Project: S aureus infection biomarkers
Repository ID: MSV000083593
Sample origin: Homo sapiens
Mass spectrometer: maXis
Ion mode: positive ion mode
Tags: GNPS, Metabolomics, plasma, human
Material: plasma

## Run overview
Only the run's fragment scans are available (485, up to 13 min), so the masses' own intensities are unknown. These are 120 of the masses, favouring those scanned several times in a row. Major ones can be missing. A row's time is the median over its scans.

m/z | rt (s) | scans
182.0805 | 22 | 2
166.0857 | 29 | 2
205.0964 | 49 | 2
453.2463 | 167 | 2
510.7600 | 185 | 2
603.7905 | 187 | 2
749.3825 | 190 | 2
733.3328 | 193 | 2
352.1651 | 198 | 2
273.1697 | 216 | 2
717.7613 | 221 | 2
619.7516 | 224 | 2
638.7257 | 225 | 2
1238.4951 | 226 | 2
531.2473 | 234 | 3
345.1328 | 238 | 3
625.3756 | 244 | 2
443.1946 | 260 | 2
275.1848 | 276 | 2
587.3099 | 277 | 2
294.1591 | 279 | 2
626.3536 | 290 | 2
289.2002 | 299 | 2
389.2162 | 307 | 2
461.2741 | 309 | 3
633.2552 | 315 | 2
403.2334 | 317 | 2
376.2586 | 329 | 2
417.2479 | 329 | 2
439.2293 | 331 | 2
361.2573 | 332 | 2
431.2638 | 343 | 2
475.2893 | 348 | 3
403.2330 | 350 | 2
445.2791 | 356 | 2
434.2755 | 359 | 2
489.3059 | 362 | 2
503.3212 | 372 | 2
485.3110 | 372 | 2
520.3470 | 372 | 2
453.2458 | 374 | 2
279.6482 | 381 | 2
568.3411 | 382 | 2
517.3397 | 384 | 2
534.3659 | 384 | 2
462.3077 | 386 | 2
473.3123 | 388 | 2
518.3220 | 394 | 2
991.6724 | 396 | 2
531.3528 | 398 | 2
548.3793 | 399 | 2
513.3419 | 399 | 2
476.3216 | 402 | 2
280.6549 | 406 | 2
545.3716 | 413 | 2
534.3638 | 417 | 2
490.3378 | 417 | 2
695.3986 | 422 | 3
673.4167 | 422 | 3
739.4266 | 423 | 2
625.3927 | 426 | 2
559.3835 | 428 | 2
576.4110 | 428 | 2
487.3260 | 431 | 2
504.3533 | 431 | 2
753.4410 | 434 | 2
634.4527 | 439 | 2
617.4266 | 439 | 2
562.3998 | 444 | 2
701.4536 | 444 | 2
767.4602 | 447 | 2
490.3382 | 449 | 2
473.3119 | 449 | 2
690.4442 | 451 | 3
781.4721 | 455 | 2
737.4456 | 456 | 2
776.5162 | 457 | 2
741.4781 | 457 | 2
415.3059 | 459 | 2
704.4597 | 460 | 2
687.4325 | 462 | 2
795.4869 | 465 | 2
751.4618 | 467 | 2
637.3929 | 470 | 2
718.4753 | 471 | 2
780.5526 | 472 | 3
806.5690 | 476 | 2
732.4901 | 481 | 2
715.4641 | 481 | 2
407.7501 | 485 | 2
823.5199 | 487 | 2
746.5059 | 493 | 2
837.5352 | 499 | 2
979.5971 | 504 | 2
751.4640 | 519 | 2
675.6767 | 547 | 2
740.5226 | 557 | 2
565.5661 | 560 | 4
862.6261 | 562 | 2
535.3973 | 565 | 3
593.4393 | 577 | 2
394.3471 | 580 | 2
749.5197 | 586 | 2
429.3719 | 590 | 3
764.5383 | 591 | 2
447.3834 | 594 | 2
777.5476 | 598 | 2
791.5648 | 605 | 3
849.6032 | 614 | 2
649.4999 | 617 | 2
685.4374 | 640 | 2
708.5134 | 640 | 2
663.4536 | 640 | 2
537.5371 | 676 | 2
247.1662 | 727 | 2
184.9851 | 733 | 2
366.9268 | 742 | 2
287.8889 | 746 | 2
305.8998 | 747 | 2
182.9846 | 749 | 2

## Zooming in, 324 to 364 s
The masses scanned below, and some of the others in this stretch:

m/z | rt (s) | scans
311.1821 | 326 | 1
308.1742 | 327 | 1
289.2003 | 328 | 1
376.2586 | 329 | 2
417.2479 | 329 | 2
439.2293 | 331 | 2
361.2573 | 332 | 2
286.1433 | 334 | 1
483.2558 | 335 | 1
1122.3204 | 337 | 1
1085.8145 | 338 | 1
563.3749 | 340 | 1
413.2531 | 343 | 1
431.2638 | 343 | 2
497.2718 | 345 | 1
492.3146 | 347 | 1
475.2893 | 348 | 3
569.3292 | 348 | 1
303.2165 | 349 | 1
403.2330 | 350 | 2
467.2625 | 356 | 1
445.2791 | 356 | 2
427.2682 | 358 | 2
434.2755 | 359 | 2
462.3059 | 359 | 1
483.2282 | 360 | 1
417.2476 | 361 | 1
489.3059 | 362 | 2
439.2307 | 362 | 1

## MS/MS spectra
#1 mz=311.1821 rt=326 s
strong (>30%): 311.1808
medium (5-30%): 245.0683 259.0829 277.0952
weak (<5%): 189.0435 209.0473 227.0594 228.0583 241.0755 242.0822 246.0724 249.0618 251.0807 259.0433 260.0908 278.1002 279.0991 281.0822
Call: The ion is C15H28NaO5+. Another ion of the same compound would help confirm this.

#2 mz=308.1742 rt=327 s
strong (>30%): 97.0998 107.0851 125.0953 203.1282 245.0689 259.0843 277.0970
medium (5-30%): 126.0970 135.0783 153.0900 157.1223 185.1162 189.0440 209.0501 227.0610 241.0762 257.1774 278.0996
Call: Fragments with one fitting formula: 157.1223 C9H17O2+, 107.0851 C8H11+, 97.0998 C7H13+.

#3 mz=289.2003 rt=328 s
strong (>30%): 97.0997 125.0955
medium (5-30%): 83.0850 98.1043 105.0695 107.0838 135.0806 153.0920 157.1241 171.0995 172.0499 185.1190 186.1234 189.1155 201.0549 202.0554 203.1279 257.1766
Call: Fragments with one fitting formula: 105.0695 C8H9+, 97.0997 C7H13+, 83.0850 C6H11+. Candidate ion formulas, none certain: C15H29O5+ 0.45.

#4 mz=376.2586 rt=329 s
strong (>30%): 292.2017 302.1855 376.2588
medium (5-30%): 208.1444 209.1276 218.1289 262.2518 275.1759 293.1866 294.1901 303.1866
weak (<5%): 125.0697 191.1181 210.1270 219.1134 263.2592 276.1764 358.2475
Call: [M+H]+ of C21H33N3O3; best candidate, uncertain: CC(C)(C)C(=O)Nc1cc(NC(=O)C(C)(C)C)cc(NC(=O)C(C)(C)C)c1. Class: Benzene and substituted derivatives.
Assigned peaks: 376.2588 C21H34N3O3+ (precursor); 358.2475 C21H32N3O2+ (H2O lost); 302.1855 C17H24N3O2+ (C4H10O lost); 292.2017 C16H26N3O2+ (C5H8O lost); 275.1759 C16H23N2O2+; 262.2518 C18H32N+; 219.1134 C12H15N2O2+; 218.1289 C12H16N3O+; 209.1276 C11H17N2O2+; 208.1444 C11H18N3O+; 191.1181 C11H15N2O+; 125.0697 C6H9N2O+
Possible structures for C21H33N3O3 [M+H]+ (probability): CC(C)(C)C(=O)Nc1cc(NC(=O)C(C)(C)C)cc(NC(=O)C(C)(C)C)c1: 70%; something else: 30%

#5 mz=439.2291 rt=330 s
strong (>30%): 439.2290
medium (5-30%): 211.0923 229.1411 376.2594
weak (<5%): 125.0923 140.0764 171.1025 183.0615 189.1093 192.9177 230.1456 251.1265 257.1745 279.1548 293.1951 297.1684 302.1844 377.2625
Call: Ion formula probably C21H36NaO8+.
Assigned peaks: 439.2290 C21H36NaO8+ (precursor); 297.1684 C16H25O5+; 293.1951 C14H29O6+; 279.1548 C14H24NaO4+; 257.1745 C14H25O4+; 251.1265 C14H19O4+; 211.0923 C9H16NaO4+; 183.0615 C7H12NaO4+; 125.0923 C6H14NaO+

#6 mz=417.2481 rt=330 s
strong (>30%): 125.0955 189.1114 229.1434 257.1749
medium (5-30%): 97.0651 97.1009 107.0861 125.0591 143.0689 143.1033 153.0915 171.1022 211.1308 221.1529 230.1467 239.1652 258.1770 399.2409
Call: C21H37O8+; most likely C21H36O8 as [M+H]+. No structure assigned.
Assigned peaks: 257.1749 C14H25O4+; 229.1434 C12H21O4+; 221.1529 C14H21O2+; 211.1308 C12H19O3+; 189.1114 C9H17O4+; 153.0915 C9H13O2+; 143.0689 C7H11O3+; 125.0955 C8H13O+; 125.0591 C7H9O2+; 107.0861 C8H11+; 97.1009 C7H13+; 97.0651 C6H9O+
Possible structures for C21H36O8 [M+H]+ (probability): 9-[2-(8-carboxyoctanoyloxy)propoxy]-9-oxononanoic acid, CC(COC(=O)CCCCCCCC(=O)O)OC(=O)CCCCCCCC(=O)O: 22%; O=C(O)CCCCCCCC(=O)OCCCOC(=O)CCCCCCCC(=O)O (in silico): 7%; something else: 71%

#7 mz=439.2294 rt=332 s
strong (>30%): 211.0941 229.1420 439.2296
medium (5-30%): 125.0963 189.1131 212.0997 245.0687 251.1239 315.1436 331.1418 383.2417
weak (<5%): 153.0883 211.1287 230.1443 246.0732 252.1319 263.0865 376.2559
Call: Appears at about the same time as scan 6, and together they fit one molecule, C21H36O8, as [M+H]+ there and [M+Na]+ here. The ion is then C21H36NaO8+.
Assigned peaks: 439.2296 C21H36NaO8+ (precursor); 315.1436 C15H23O7+; 263.0865 C12H16NaO5+; 251.1239 C12H20NaO4+; 229.1420 C12H21O4+; 211.1287 C10H20NaO3+; 153.0883 C7H14NaO2+; 125.0963 C8H13O+
Possible structures for C21H36O8 [M+Na]+ (probability): 9-[2-(8-carboxyoctanoyloxy)propoxy]-9-oxononanoic acid, CC(COC(=O)CCCCCCCC(=O)O)OC(=O)CCCCCCCC(=O)O: 50%; O=C(O)CCCCCCCC(=O)OCCCOC(=O)CCCCCCCC(=O)O (in silico): 3%; something else: 47%

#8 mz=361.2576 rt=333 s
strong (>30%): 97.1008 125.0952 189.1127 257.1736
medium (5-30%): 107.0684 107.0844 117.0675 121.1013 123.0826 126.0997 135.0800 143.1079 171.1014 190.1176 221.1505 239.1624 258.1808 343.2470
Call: C19H37O6+; most likely C19H36O6 as [M+H]+. No structure assigned. Class: Fatty Acyls.
Assigned peaks: 343.2470 C19H35O5+ (H2O lost); 257.1736 C14H25O4+; 189.1127 C9H17O4+; 171.1014 C9H15O3+; 135.0800 C9H11O+; 125.0952 C8H13O+; 121.1013 C9H13+; 107.0844 C8H11+; 97.1008 C7H13+
Possible structures for C19H36O6 [M+H]+ (probability): CC(C)(CO)COC(=O)CCCCCCCC(=O)OCC(C)(C)CO (in silico): 8%; bis(5-hydroxypentyl) nonanedioate, O=C(CCCCCCCC(=O)OCCCCCO)OCCCCCO: 7%; something else: 85%

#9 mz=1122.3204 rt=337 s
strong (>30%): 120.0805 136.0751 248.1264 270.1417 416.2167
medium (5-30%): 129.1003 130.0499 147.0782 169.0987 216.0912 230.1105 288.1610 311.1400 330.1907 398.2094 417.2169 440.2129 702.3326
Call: Fragments with one fitting formula: 130.0499 C5H8NO3+, 120.0805 C8H10N+.

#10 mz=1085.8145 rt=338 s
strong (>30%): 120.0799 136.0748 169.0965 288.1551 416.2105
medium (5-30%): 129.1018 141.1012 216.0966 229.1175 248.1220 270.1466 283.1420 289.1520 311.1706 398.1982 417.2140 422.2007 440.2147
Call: Fragments with one fitting formula: 120.0799 C8H10N+.

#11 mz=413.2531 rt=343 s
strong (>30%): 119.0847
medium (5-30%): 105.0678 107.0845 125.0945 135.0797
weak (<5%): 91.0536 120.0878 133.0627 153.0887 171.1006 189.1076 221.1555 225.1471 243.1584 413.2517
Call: The ion is C22H37O7+. Another ion of the same compound would help confirm this.
Assigned peaks: 413.2517 C22H37O7+ (precursor); 243.1584 C13H23O4+; 135.0797 C9H11O+; 125.0945 C8H13O+; 119.0847 C9H11+; 107.0845 C8H11+; 91.0536 C7H7+

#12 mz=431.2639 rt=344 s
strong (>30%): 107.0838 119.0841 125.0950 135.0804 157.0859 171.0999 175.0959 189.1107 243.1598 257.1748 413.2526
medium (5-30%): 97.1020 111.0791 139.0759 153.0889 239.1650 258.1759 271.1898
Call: C22H39O8+; most likely C22H38O8 as [M+H]+. No structure assigned.
Assigned peaks: 413.2526 C22H37O7+ (H2O lost); 271.1898 C15H27O4+; 257.1748 C14H25O4+; 243.1598 C13H23O4+; 239.1650 C14H23O3+; 189.1107 C9H17O4+; 175.0959 C8H15O4+; 171.0999 C9H15O3+; 157.0859 C8H13O3+; 139.0759 C8H11O2+; 135.0804 C9H11O+; 125.0950 C8H13O+; 119.0841 C9H11+; 111.0791 C7H11O+
Possible structures for C22H38O8 [M+H]+ (probability): CC(C)(COC(=O)CCCCCCCC(=O)O)COC(=O)CCCCCCC(=O)O (in silico): 19%; something else: 81%

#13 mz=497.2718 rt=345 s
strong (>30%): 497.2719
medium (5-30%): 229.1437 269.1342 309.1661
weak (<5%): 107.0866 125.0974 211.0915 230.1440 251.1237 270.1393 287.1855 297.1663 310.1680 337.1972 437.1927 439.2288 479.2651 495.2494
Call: C24H42NaO9+; most likely C24H42O9 as [M+Na]+. No structure assigned. Another ion of the same compound would help confirm this.
Assigned peaks: 497.2719 C24H42NaO9+ (precursor); 287.1855 C15H27O5+; 269.1342 C12H22NaO5+; 251.1237 C12H20NaO4+; 229.1437 C12H21O4+; 211.0915 C9H16NaO4+

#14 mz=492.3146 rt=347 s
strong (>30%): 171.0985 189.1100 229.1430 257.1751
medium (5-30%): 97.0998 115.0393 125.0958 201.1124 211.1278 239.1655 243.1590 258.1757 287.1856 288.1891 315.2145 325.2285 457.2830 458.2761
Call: Elutes with scan 13, and the two masses fit one molecule, C24H42O9, as [M+Na]+ there and [M+NH4]+ here. That would make the ion C24H46NO9+.
Assigned peaks: 458.2761 C23H40NO8+; 315.2145 C17H31O5+; 287.1856 C15H27O5+; 257.1751 C14H25O4+; 243.1590 C13H23O4+; 229.1430 C12H21O4+; 201.1124 C10H17O4+; 189.1100 C9H17O4+; 125.0958 C8H13O+; 115.0393 C5H7O3+; 97.0998 C7H13+

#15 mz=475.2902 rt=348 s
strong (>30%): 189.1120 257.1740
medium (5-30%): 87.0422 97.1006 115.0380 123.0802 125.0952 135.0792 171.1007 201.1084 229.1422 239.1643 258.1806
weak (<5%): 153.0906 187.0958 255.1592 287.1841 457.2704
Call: Elutes with scan 13, and together they fit one molecule, C24H42O9, as [M+Na]+ there and [M+H]+ here. That would make the ion C24H43O9+.
Assigned peaks: 287.1841 C15H27O5+; 257.1740 C14H25O4+; 255.1592 C14H23O4+; 239.1643 C14H23O3+; 229.1422 C12H21O4+; 189.1120 C9H17O4+; 171.1007 C9H15O3+; 135.0792 C9H11O+; 125.0952 C8H13O+; 123.0802 C8H11O+; 115.0380 C5H7O3+; 97.1006 C7H13+

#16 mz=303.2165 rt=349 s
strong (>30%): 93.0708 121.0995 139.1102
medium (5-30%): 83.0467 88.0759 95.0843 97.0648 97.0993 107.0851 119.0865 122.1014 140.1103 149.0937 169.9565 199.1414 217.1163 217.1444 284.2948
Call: Fragments with one fitting formula: 88.0759 C4H10NO+.

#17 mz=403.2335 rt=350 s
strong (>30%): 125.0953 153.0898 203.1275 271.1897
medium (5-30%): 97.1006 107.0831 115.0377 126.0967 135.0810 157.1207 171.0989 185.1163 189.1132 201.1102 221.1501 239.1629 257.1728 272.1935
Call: Precursor loses C5H8O4 to 271.1897, C6H10O4 to 257.1728. Fragments with one fitting formula: 135.0810 C9H11O+, 97.1006 C7H13+.

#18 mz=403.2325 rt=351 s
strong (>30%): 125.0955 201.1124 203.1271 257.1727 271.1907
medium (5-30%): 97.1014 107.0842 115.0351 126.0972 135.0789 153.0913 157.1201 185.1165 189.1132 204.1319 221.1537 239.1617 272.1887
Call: Precursor loses C5H8O4 to 271.1907, C6H10O4 to 257.1727. Fragments with one fitting formula: 97.1014 C7H13+.

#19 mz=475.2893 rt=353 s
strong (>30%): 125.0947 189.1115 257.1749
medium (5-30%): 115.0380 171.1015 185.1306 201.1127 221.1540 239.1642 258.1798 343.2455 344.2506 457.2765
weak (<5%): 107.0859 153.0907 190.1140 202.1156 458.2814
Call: Appears at about the same time as scan 13, and together they fit one molecule, C24H42O9, as [M+Na]+ there and [M+H]+ here. The ion is then C24H43O9+.
Assigned peaks: 457.2765 C24H41O8+ (H2O lost); 343.2455 C19H35O5+; 257.1749 C14H25O4+; 239.1642 C14H23O3+; 221.1540 C14H21O2+; 201.1127 C10H17O4+; 189.1115 C9H17O4+; 185.1306 C14H17+; 171.1015 C9H15O3+; 153.0907 C9H13O2+; 125.0947 C8H13O+; 115.0380 C5H7O3+; 107.0859 C8H11+

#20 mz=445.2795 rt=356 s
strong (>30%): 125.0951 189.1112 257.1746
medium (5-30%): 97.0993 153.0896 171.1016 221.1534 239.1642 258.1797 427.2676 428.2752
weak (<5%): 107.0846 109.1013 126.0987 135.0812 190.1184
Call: C23H41O8+; most likely C23H40O8 as [M+H]+. No structure assigned.
Assigned peaks: 427.2676 C23H39O7+ (H2O lost); 257.1746 C14H25O4+; 239.1642 C14H23O3+; 221.1534 C14H21O2+; 189.1112 C9H17O4+; 171.1016 C9H15O3+; 153.0896 C9H13O2+; 125.0951 C8H13O+; 107.0846 C8H11+
Possible structures for C23H40O8 [M+H]+ (probability): CC(C)(COC(=O)CCCCCCCC(=O)O)COC(=O)CCCCCCCC(=O)O (in silico): 14%; O=C(O)CCCCCCCC(=O)OCCCCCOC(=O)CCCCCCCC(=O)O (in silico): 4%; something else: 82%

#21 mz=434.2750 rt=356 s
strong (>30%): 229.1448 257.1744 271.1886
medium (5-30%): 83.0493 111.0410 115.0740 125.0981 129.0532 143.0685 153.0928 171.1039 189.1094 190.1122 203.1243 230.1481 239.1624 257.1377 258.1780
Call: The ion is C21H40NO8+.
Assigned peaks: 271.1886 C15H27O4+; 257.1744 C14H25O4+; 257.1377 C13H21O5+; 239.1624 C14H23O3+; 229.1448 C15H19NO+•; 171.1039 C12H13N+•; 143.0685 C7H11O3+; 129.0532 C6H9O3+; 115.0740 C6H11O2+; 83.0493 C5H7O+

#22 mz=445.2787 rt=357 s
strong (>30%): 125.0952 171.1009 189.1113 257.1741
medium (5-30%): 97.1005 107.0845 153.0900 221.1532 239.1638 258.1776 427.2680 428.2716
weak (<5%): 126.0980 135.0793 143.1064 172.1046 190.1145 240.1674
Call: C23H41O8+; most likely C23H40O8 as [M+H]+. No structure assigned.
Assigned peaks: 427.2680 C23H39O7+ (H2O lost); 257.1741 C14H25O4+; 239.1638 C14H23O3+; 221.1532 C14H21O2+; 189.1113 C9H17O4+; 171.1009 C9H15O3+; 153.0900 C9H13O2+; 135.0793 C9H11O+; 125.0952 C8H13O+; 107.0845 C8H11+; 97.1005 C7H13+
Possible structures for C23H40O8 [M+H]+ (probability): CC(C)(COC(=O)CCCCCCCC(=O)O)COC(=O)CCCCCCCC(=O)O (in silico): 14%; O=C(O)CCCCCCCC(=O)OCCCCCOC(=O)CCCCCCCC(=O)O (in silico): 4%; something else: 82%

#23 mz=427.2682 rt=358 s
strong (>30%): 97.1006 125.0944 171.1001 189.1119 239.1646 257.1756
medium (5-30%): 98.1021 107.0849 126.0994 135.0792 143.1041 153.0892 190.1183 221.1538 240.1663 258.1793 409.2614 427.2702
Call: Appears at about the same time as scan 20, and together they fit one molecule, C23H40O8, as [M+H]+ there and [M+H-H2O]+ here. So this ion is probably C23H39O7+.
Assigned peaks: 427.2702 C23H39O7+ (precursor); 257.1756 C14H25O4+; 239.1646 C14H23O3+; 221.1538 C14H21O2+; 189.1119 C9H17O4+; 171.1001 C9H15O3+; 153.0892 C9H13O2+; 135.0792 C9H11O+; 125.0944 C8H13O+; 107.0849 C8H11+; 97.1006 C7H13+

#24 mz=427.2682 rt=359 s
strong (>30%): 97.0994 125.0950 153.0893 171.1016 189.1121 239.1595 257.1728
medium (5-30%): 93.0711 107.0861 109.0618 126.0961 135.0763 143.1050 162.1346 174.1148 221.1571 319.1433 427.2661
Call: Appears at about the same time as scan 20, and the two masses fit one molecule, C23H40O8, as [M+H]+ there and [M+H-H2O]+ here. That would make the ion C23H39O7+.
Assigned peaks: 427.2661 C23H39O7+ (precursor); 257.1728 C14H25O4+; 189.1121 C9H17O4+; 171.1016 C9H15O3+; 153.0893 C9H13O2+; 143.1050 C8H15O2+; 125.0950 C8H13O+; 107.0861 C8H11+

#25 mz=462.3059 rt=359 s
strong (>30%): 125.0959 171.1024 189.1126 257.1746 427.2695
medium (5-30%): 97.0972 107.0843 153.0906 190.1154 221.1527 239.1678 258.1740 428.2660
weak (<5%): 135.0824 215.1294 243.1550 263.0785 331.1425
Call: Appears at about the same time as scan 20, and the two masses fit one molecule, C23H40O8, as [M+H]+ there and [M+NH4]+ here. So this ion is probably C23H44NO8+.
Assigned peaks: 427.2695 C23H39O7+ (H2O + NH3 lost); 257.1746 C14H25O4+; 221.1527 C14H21O2+; 189.1126 C9H17O4+; 171.1024 C12H13N+•; 153.0906 C9H13O2+; 125.0959 C8H13O+; 107.0843 C8H11+

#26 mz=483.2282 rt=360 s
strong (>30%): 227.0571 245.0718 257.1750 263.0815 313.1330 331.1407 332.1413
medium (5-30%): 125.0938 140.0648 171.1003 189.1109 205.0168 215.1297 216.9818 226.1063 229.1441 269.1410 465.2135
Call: Precursor loses H2O to 465.2135.

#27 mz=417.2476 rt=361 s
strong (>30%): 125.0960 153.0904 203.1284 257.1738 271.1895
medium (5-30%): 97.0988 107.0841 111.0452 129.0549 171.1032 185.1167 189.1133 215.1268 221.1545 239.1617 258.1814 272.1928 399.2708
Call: Ion formula probably C21H37O8+.
Assigned peaks: 271.1895 C15H27O4+; 257.1738 C14H25O4+; 239.1617 C14H23O3+; 215.1268 C11H19O4+; 203.1284 C10H19O4+; 185.1167 C10H17O3+; 153.0904 C9H13O2+; 129.0549 C6H9O3+; 125.0960 C8H13O+; 107.0841 C8H11+
Possible structures for C21H36O8 [M+H]+ (probability): bis(2,2-dimethylpropanoyloxymethyl) nonanedioate, CC(C)(C)C(=O)OCOC(=O)CCCCCCCC(=O)OCOC(=O)C(C)(C)C: 8%; bis(1-butanoyloxyethyl) nonanedioate, CCCC(=O)OC(C)OC(=O)CCCCCCCC(=O)OC(C)OC(=O)CCC: 5%; something else: 87%

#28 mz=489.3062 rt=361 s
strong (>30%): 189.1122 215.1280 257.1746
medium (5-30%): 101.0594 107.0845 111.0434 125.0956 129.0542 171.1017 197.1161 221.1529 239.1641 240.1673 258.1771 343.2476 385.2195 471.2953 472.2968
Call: C25H45O9+; most likely C25H44O9 as [M+H]+. No structure assigned.
Assigned peaks: 471.2953 C25H43O8+ (H2O lost); 385.2195 C20H33O7+; 343.2476 C19H35O5+; 257.1746 C14H25O4+; 239.1641 C14H23O3+; 221.1529 C14H21O2+; 215.1280 C11H19O4+; 197.1161 C11H17O3+; 189.1122 C9H17O4+; 171.1017 C9H15O3+; 129.0542 C6H9O3+; 125.0956 C8H13O+; 111.0434 C6H7O2+; 107.0845 C8H11+; 101.0594 C5H9O2+

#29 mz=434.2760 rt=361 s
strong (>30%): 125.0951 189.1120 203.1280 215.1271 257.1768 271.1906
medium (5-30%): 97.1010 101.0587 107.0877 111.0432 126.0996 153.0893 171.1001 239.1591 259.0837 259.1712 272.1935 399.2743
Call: C21H40NO8+; most likely C21H36O8 as [M+NH4]+. No structure assigned. This scan alone may not settle the call.
Assigned peaks: 271.1906 C15H27O4+; 215.1271 C11H19O4+; 203.1280 C10H19O4+; 189.1120 C9H17O4+; 171.1001 C9H15O3+; 153.0893 C9H13O2+; 125.0951 C8H13O+; 111.0432 C6H7O2+; 101.0587 C5H9O2+; 97.1010 C7H13+
Possible structures for C21H36O8 [M+NH4]+ (probability): CC(C)(COC(=O)CCCCCCCC(=O)O)COC(=O)CCCCCC(=O)O (in silico): 17%; something else: 83%

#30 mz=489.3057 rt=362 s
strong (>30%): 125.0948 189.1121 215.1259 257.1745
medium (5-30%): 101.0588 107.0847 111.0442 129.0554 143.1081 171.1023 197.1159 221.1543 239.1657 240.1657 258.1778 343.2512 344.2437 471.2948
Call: C25H45O9+; most likely C25H44O9 as [M+H]+. No structure assigned.
Assigned peaks: 471.2948 C25H43O8+ (H2O lost); 257.1745 C14H25O4+; 221.1543 C14H21O2+; 215.1259 C11H19O4+; 197.1159 C11H17O3+; 189.1121 C9H17O4+; 125.0948 C8H13O+; 111.0442 C6H7O2+; 107.0847 C8H11+; 101.0588 C5H9O2+

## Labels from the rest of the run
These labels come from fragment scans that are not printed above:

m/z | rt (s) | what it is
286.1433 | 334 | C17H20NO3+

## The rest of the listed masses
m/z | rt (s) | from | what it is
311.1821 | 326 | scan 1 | probably C15H28NaO5+
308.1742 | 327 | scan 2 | unknown
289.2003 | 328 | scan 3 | unknown
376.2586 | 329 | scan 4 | tentatively CC(C)(C)C(=O)Nc1cc(NC(=O)C(C)(C)C)cc(NC(=O)C(C)(C)C)c1, C21H33N3O3 [M+H]+, usually a lab contaminant
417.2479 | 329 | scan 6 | probably C21H36O8 [M+H]+
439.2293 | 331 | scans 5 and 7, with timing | probably [M+Na]+ of the molecule that gives 417.2479 (C21H36O8)
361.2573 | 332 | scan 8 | probably C19H36O6 [M+H]+
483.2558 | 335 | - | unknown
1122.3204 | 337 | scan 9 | unknown
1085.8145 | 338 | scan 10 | unknown
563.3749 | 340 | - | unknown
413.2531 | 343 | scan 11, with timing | probably [M+H-H2O]+ of the molecule that gives 431.2638 (C22H38O8)
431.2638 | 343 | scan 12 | probably C22H38O8 [M+H]+
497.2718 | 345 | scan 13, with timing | probably [M+Na]+ of the molecule that gives 492.3146 (C24H42O9)
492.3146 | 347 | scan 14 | probably C24H42O9 [M+NH4]+
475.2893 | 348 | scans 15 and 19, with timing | probably [M+H]+ of the molecule that gives 492.3146 (C24H42O9)
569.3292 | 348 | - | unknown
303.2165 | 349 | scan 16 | unknown
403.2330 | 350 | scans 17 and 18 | unknown
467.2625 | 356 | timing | probably [M+Na]+ of the molecule that gives 445.2791 (C23H40O8)
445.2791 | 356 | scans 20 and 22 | probably C23H40O8 [M+H]+
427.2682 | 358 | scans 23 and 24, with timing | probably [M+H-H2O]+ of the molecule that gives 445.2791 (C23H40O8)
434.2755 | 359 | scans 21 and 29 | probably C21H36O8 [M+NH4]+
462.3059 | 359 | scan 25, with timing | probably [M+NH4]+ of the molecule that gives 445.2791 (C23H40O8)
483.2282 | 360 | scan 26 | unknown
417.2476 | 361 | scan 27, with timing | probably [M+H]+ of the molecule that gives 434.2755 (C21H36O8)
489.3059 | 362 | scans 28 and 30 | probably C25H44O9 [M+H]+
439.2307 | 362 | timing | probably [M+Na]+ of the molecule that gives 434.2755 (C21H36O8)

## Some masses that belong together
- At 329 s, 2 masses probably come from one molecule, C21H36O8: 417.2479 [M+H]+ and 439.2293 [M+Na]+.
- At 343 s, 2 masses probably come from one molecule, C22H38O8: 431.2638 [M+H]+ and 413.2531 [M+H-H2O]+.
- At 347 s, 3 masses probably come from one molecule, C24H42O9: 492.3146 [M+NH4]+, 475.2893 [M+H]+ and 497.2718 [M+Na]+.
- At 356 s, 4 masses probably come from one molecule, C23H40O8: 445.2791 [M+H]+, 467.2625 [M+Na]+, 462.3059 [M+NH4]+ and 427.2682 [M+H-H2O]+.
- At 359 s, 3 masses probably come from one molecule, C21H36O8: 434.2755 [M+NH4]+, 417.2476 [M+H]+ and 439.2307 [M+Na]+.